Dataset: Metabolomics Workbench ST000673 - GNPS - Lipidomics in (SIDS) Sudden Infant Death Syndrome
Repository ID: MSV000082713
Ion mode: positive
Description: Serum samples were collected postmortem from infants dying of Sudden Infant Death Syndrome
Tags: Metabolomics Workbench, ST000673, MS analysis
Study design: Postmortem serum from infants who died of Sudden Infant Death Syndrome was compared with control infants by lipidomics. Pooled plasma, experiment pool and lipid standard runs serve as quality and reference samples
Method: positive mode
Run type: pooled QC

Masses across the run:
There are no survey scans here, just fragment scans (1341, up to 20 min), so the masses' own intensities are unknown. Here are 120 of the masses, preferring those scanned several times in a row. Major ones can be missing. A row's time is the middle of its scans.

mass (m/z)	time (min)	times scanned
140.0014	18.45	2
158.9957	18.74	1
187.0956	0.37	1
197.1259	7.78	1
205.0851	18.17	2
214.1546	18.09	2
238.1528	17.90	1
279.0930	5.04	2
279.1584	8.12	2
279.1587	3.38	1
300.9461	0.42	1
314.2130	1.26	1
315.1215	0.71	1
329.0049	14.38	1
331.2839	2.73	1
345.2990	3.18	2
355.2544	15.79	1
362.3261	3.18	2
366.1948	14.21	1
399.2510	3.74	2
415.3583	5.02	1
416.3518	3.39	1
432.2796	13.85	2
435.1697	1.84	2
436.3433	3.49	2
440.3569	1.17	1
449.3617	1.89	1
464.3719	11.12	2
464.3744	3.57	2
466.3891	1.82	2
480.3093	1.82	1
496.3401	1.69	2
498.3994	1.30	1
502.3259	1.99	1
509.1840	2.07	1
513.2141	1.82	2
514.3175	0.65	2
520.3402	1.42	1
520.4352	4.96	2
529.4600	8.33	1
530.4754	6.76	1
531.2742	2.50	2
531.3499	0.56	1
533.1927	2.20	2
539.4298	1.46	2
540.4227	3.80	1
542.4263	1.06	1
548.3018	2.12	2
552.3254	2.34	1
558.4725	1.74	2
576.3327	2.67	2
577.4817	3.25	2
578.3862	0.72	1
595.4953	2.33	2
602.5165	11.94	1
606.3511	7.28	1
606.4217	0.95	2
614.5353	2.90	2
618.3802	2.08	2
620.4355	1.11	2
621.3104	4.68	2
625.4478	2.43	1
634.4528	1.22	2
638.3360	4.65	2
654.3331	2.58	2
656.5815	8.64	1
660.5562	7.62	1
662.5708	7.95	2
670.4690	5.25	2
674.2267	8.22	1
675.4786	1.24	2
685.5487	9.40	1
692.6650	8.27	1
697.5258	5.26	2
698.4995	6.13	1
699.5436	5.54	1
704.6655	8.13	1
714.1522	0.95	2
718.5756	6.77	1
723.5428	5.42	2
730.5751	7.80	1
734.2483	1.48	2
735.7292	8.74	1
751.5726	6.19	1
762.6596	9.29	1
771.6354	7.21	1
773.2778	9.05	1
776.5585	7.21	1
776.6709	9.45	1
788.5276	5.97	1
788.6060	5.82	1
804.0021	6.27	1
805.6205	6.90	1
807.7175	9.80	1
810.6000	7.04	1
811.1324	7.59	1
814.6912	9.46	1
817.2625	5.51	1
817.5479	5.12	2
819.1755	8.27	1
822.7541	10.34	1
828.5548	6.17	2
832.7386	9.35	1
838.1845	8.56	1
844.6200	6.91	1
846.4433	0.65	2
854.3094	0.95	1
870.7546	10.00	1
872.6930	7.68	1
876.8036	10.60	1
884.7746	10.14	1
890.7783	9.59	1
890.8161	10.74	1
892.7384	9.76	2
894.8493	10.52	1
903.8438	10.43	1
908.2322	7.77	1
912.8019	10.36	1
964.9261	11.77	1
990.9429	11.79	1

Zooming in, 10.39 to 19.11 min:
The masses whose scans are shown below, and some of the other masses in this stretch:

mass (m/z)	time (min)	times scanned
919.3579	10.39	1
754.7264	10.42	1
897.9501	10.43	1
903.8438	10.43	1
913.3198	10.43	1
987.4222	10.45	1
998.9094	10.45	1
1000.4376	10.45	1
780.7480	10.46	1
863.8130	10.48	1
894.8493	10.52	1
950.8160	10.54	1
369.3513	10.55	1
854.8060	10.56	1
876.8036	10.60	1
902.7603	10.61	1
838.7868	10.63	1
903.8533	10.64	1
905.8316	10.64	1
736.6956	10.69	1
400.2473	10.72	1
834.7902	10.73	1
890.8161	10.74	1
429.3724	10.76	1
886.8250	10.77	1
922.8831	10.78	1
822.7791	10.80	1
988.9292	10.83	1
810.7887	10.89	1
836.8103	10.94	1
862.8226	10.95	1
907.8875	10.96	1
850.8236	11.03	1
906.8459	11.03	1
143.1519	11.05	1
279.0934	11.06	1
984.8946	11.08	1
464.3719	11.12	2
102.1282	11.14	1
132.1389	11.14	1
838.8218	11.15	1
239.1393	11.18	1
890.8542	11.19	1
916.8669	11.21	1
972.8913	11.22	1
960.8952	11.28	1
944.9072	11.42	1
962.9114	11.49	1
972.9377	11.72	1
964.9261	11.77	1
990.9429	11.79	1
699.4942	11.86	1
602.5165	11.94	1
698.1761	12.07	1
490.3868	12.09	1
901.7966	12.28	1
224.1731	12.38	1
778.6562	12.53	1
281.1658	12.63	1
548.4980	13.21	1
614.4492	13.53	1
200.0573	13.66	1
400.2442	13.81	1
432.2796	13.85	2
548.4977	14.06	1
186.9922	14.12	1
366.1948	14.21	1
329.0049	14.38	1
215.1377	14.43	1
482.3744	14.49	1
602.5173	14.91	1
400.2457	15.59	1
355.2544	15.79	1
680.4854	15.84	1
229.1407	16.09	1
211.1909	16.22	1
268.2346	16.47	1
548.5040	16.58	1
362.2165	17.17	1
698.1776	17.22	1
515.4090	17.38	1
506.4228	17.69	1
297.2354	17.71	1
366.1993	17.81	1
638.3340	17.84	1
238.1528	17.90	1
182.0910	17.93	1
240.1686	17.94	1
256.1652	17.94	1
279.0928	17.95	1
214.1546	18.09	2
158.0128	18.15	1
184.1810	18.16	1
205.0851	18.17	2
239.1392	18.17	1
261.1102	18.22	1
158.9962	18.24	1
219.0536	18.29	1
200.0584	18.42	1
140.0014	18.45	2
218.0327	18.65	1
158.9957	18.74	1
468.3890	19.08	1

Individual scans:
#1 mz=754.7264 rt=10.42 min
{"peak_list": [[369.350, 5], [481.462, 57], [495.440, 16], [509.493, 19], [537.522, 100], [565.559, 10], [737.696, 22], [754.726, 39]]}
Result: Likely formula C47H92O5 ([M+NH4]+, ion C47H96NO5+). Estimated probability 0.92. Likely class: Glycerolipids.

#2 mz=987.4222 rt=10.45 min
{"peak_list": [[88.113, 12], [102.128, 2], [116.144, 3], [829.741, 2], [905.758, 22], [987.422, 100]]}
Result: By mass alone: 116.144 C7H18N+, 102.128 C6H16N+, 88.113 C5H14N+.

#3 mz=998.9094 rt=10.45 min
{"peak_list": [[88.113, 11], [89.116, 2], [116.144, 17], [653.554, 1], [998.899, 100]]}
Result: By mass alone: 116.144 C7H18N+, 88.113 C5H14N+.

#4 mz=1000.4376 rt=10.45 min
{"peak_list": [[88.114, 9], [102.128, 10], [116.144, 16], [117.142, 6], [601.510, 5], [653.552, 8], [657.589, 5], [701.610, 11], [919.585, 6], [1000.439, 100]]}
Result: By mass alone: 116.144 C7H18N+, 102.128 C6H16N+.

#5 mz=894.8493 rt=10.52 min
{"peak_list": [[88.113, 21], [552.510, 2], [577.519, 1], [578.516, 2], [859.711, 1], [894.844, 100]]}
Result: Tentative composition C56H112NO6+. This scan alone may not settle the call. Estimated probability 0.83.

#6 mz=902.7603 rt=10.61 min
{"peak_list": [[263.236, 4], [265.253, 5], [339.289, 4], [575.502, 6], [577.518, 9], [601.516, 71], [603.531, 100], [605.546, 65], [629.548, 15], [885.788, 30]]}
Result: Tentative composition C54H105KNO6+. Another ion of the same compound would help confirm this.

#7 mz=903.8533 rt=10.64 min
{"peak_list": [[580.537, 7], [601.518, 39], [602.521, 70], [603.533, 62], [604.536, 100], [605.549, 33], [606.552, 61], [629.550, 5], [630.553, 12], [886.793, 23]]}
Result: Tentative composition C57H111N2O5+. Another ion of the same compound would help confirm this.

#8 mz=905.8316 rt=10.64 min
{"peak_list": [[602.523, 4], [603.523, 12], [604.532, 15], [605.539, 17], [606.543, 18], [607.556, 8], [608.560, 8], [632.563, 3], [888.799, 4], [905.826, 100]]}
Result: Tentative composition C57H110NO6+. What was isolated is the M+1 isotope of that ion. Estimated probability 0.73.

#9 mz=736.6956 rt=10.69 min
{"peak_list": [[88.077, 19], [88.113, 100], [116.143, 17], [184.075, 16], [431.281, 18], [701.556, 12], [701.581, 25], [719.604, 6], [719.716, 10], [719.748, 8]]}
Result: Candidate ion formulas, none certain: C50H90NO2+, score 0.29. By mass alone: 116.143 C7H18N+, 88.113 C5H14N+.

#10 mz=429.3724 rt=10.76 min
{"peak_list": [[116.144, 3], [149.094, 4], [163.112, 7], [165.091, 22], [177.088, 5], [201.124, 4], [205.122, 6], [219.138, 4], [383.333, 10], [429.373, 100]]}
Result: The ion is C29H49O2+. This scan alone may not settle the call. Estimated probability 0.97.

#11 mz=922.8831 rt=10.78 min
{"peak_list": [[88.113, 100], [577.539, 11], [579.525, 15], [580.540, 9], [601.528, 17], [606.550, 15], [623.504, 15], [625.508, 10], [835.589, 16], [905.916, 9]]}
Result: Tentative composition C58H116NO6+. This scan alone may not settle the call. Estimated probability 0.79.

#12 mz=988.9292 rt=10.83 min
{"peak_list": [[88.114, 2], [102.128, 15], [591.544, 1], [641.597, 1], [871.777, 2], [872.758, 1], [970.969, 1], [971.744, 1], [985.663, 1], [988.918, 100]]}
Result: Tentative composition C63H122NO6+. This scan alone may not settle the call. Estimated probability 0.70.

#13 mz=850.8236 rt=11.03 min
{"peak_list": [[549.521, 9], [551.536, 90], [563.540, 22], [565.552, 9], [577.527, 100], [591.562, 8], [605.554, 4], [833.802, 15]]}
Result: Tentative composition C54H108NO5+. This scan alone may not settle the call.

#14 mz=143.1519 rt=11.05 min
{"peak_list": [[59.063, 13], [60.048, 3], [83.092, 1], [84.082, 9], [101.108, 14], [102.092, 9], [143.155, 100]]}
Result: Likely formula C8H18N2 ([M+H]+, ion C8H19N2+).

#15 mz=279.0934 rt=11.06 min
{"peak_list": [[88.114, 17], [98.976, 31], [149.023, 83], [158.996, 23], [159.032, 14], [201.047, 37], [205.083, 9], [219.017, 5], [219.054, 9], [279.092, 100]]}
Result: The ion is C18H16OP+. Much of the strong signal is not assigned to this ion.

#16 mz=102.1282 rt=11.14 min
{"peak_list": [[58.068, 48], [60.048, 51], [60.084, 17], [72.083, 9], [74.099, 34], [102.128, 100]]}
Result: Tentative composition C6H16N+. Much of the strong signal is not assigned to this ion.

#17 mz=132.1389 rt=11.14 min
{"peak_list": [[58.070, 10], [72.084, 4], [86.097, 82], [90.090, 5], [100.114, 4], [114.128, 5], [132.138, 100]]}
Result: Tentative composition C7H18NO+. This scan alone may not settle the call. Estimated probability 0.60.

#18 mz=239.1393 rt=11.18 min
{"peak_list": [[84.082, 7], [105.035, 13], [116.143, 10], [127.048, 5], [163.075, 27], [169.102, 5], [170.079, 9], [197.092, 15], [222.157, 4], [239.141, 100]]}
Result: Losses from the precursor: C3H6 to 197.092.

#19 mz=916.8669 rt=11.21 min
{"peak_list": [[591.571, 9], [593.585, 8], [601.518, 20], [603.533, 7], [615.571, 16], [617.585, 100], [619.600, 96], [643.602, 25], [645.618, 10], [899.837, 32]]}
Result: Tentative composition C59H114NO5+.

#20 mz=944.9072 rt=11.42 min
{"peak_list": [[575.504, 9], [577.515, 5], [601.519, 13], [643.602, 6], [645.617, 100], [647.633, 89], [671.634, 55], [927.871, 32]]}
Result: Tentative composition C61H118NO5+.

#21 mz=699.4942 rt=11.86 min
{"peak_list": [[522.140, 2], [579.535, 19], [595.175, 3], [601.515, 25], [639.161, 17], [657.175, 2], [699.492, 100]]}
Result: Likely formula C37H73O8P ([M+Na]+, ion C37H73NaO8P+). Estimated probability 0.81. Likely class: Glycerophospholipids.

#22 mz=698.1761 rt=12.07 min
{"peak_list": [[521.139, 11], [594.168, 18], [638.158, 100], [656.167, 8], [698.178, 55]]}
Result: Candidate ion formulas, none certain: C26H36NO21+, score 0.11. Losses from the precursor: C2H4O2 to 638.158.

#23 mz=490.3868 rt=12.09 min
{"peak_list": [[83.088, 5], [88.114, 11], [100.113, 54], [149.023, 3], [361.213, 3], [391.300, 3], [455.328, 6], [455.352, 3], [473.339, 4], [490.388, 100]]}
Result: Likely formula C30H51NO4 ([M+H]+, ion C30H52NO4+). This scan alone may not settle the call. Estimated probability 0.76.

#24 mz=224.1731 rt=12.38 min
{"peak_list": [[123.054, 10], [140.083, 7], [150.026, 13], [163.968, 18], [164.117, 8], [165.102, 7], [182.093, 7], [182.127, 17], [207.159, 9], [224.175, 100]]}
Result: Losses from the precursor: C3H6 to 182.127.

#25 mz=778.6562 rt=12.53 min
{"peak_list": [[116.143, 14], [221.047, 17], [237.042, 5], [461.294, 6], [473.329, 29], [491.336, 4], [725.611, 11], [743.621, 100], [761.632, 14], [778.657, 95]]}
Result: Losses from the precursor: NH3 to 761.632, H2O + NH3 to 743.621. By mass alone: 116.143 C7H18N+.

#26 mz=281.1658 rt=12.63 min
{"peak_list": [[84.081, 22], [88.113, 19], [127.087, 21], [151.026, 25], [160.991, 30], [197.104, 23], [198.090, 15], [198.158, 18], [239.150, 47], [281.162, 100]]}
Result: By mass alone: 84.081 C5H10N+. Often a marker: 84.081 (lysine or pipecolate immonium); isomers are possible.

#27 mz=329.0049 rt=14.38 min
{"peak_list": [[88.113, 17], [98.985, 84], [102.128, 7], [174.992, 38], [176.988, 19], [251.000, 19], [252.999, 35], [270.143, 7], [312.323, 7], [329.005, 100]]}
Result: By mass alone: 102.128 C6H16N+, 88.113 C5H14N+.

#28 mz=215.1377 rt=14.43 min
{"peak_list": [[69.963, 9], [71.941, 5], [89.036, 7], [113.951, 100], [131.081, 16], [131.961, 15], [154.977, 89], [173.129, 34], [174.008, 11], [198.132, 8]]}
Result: Losses from the precursor: C2H2O to 173.129. By mass alone: 131.081 C5H11N2O2+.

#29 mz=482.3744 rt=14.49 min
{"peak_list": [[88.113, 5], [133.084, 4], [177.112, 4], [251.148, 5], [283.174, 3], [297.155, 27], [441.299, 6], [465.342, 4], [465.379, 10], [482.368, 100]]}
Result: By mass alone: 88.113 C5H14N+.

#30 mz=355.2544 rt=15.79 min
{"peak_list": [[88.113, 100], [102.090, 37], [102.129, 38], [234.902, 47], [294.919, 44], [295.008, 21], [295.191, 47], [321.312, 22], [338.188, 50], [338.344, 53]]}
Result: By mass alone: 88.113 C5H14N+.

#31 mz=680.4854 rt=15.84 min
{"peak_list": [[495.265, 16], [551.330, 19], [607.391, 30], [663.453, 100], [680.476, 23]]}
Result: Likely Tris(2,4-di-tert-butylphenyl)phosphate, CC(C)(C)c1ccc(OP(=O)(Oc2ccc(C(C)(C)C)cc2C(C)(C)C)Oc2ccc(C(C)(C)C)cc2C(C)(C)C)c(C(C)(C)C)c1 or a close isomer (C42H63O4P, [M+NH4]+). Estimated probability 0.78. Likely class: Organic phosphoric acids and derivatives.
Ranked candidates for C42H63O4P [M+NH4]+: Tris(2,4-di-tert-butylphenyl)phosphate, CC(C)(C)c1ccc(OP(=O)(Oc2ccc(C(C)(C)C)cc2C(C)(C)C)Oc2ccc(C(C)(C)C)cc2C(C)(C)C)c(C(C)(C)C)c1: 0.36; tris(3,5-ditert-butylphenyl) phosphate, CC(C)(C)c1cc(OP(=O)(Oc2cc(C(C)(C)C)cc(C(C)(C)C)c2)Oc2cc(C(C)(C)C)cc(C(C)(C)C)c2)cc(C(C)(C)C)c1: 0.04; none of these: 0.60

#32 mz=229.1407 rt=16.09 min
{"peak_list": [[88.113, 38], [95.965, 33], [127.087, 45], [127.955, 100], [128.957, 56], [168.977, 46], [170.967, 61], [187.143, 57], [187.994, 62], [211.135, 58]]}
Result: Unknown.

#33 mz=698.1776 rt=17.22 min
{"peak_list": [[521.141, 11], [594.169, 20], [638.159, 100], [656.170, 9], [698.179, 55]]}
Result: Candidate ion formulas, none certain: C26H36NO21+, score 0.16. Losses from the precursor: C2H4O2 to 638.159.

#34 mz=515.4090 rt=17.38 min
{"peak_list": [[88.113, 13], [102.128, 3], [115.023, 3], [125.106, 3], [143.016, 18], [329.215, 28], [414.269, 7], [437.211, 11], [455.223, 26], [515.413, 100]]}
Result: By mass alone: 102.128 C6H16N+, 88.113 C5H14N+.

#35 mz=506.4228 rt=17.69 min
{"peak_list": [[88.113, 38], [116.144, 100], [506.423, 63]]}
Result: Candidate ion formulas, none certain: C31H56NO4+, score 0.36. By mass alone: 116.144 C7H18N+, 88.113 C5H14N+.

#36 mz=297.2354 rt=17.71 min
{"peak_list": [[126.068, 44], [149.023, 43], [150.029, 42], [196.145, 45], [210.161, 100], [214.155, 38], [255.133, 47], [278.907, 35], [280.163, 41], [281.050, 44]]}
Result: Not annotated.

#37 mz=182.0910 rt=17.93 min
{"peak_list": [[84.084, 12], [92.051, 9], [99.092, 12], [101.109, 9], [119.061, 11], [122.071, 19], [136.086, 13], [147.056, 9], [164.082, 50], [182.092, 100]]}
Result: Likely formula C8H11N3O2 ([M+H]+, ion C8H12N3O2+). Estimated probability 0.89.

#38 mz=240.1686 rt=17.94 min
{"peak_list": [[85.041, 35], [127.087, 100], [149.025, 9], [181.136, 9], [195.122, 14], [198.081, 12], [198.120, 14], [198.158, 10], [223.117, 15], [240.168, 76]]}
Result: Losses from the precursor: C2H2O to 198.158.

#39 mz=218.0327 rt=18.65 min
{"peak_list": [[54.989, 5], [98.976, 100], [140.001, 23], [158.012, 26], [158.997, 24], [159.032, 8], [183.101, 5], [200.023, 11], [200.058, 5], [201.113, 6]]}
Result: Reads as calcium adduct ion (CaC6H12NO5+). Estimated probability 0.62.

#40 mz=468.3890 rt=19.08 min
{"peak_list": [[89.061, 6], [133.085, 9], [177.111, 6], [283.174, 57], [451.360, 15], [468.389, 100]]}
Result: Tentatively Hexaethylene glycol monododecyl ether, CCCCCCCCCCCCOCCOCCOCCOCCOCCOCCO or a related isomer (C24H50O7, [M+NH4]+). Estimated probability 0.51. Likely class: Organooxygen compounds.
Ranked candidates for C24H50O7 [M+NH4]+: Hexaethylene glycol monododecyl ether, CCCCCCCCCCCCOCCOCCOCCOCCOCCOCCO: 0.27; CCCCCCCCCCC(C)OCCOCCOCCOCCOCCOCCO (in silico): 0.04; CCCCCCCC(CCCC)OCCOCCOCCOCCOCCOCCO: 0.03; none of these: 0.66

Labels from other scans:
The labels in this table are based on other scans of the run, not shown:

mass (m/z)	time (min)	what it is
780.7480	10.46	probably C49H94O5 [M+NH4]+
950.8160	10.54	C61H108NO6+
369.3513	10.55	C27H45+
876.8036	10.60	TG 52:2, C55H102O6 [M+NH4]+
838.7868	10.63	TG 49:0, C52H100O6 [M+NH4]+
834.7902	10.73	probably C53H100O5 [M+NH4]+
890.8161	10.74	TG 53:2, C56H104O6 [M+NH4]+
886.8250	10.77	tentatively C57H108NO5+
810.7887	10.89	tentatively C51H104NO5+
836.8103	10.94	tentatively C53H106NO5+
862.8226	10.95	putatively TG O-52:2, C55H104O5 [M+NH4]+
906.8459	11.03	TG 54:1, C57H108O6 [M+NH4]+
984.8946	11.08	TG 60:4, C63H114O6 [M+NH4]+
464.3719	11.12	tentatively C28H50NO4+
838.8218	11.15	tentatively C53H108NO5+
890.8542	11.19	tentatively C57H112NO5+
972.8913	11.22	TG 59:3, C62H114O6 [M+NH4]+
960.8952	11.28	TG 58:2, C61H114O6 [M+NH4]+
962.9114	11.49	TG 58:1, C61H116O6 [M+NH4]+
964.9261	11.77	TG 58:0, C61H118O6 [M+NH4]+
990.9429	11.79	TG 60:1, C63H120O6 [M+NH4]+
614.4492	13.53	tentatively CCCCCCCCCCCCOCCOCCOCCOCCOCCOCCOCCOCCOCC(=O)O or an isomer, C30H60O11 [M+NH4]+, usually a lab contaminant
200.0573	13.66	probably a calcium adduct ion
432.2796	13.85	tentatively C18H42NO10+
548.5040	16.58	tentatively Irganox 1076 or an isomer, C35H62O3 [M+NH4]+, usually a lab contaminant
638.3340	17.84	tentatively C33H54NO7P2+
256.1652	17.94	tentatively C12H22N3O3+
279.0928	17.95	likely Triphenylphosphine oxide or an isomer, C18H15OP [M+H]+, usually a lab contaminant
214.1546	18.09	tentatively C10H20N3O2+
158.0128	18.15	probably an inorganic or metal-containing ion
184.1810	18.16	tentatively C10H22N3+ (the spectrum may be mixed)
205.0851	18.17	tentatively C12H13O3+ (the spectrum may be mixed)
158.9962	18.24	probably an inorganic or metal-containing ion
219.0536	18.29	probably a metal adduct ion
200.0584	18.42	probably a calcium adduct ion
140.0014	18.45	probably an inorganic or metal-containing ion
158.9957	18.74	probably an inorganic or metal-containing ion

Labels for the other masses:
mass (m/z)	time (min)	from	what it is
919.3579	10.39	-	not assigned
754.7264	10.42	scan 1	probably C47H92O5 [M+NH4]+
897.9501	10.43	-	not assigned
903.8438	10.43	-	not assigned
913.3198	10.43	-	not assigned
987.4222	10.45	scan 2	not assigned
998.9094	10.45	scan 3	not assigned
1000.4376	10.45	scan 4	not assigned
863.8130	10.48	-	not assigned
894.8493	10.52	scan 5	tentatively C56H112NO6+
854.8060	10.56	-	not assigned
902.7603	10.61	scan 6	tentatively C54H105KNO6+
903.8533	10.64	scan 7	tentatively C57H111N2O5+
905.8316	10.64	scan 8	perhaps an isotope peak of C57H110NO6+
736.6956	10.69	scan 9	not assigned
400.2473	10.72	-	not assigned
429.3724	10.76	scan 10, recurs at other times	probably C29H49O2+ (perhaps background, or a peak's tail)
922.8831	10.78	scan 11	tentatively C58H116NO6+
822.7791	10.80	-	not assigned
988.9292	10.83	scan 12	tentatively C63H122NO6+
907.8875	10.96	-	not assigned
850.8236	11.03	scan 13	tentatively C54H108NO5+
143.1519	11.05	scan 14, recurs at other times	probably C8H18N2 [M+H]+ (perhaps background, or a peak's tail)
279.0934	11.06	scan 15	probably C18H16OP+ (the spectrum may be mixed)
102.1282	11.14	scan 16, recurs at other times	tentatively C6H16N+ (the spectrum may be mixed) (perhaps background, or a peak's tail)
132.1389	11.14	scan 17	tentatively C7H18NO+
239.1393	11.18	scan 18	not assigned
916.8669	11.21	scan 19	tentatively C59H114NO5+
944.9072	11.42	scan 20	tentatively C61H118NO5+
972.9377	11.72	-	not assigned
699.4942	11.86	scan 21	probably C37H73O8P [M+Na]+
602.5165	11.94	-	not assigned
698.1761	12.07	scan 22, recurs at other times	not assigned (perhaps background, or a peak's tail)
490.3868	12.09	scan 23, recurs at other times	probably C30H51NO4 [M+H]+ (perhaps background, or a peak's tail)
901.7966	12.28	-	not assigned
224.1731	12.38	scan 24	not assigned
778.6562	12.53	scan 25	not assigned
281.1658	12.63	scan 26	not assigned
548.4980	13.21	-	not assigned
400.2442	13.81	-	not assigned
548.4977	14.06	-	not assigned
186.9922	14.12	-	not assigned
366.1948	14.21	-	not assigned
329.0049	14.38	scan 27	not assigned
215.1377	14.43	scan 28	not assigned
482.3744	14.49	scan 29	not assigned
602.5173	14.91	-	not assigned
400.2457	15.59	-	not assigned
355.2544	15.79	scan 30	not assigned
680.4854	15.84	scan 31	likely Tris(2,4-di-tert-butylphenyl)phosphate or an isomer, C42H63O4P [M+NH4]+, usually a lab contaminant
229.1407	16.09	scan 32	not assigned
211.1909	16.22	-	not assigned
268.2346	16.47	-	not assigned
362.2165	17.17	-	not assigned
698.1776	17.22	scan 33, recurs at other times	not assigned (perhaps background, or a peak's tail)
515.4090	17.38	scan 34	not assigned
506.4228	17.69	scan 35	not assigned
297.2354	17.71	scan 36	not assigned
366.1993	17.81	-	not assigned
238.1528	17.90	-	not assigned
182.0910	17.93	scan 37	probably C8H11N3O2 [M+H]+
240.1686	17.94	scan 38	not assigned
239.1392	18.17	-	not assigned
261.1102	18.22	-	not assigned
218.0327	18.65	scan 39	probably a calcium adduct ion
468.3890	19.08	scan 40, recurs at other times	tentatively Hexaethylene glycol monododecyl ether or an isomer, C24H50O7 [M+NH4]+, usually a lab contaminant (perhaps background, or a peak's tail)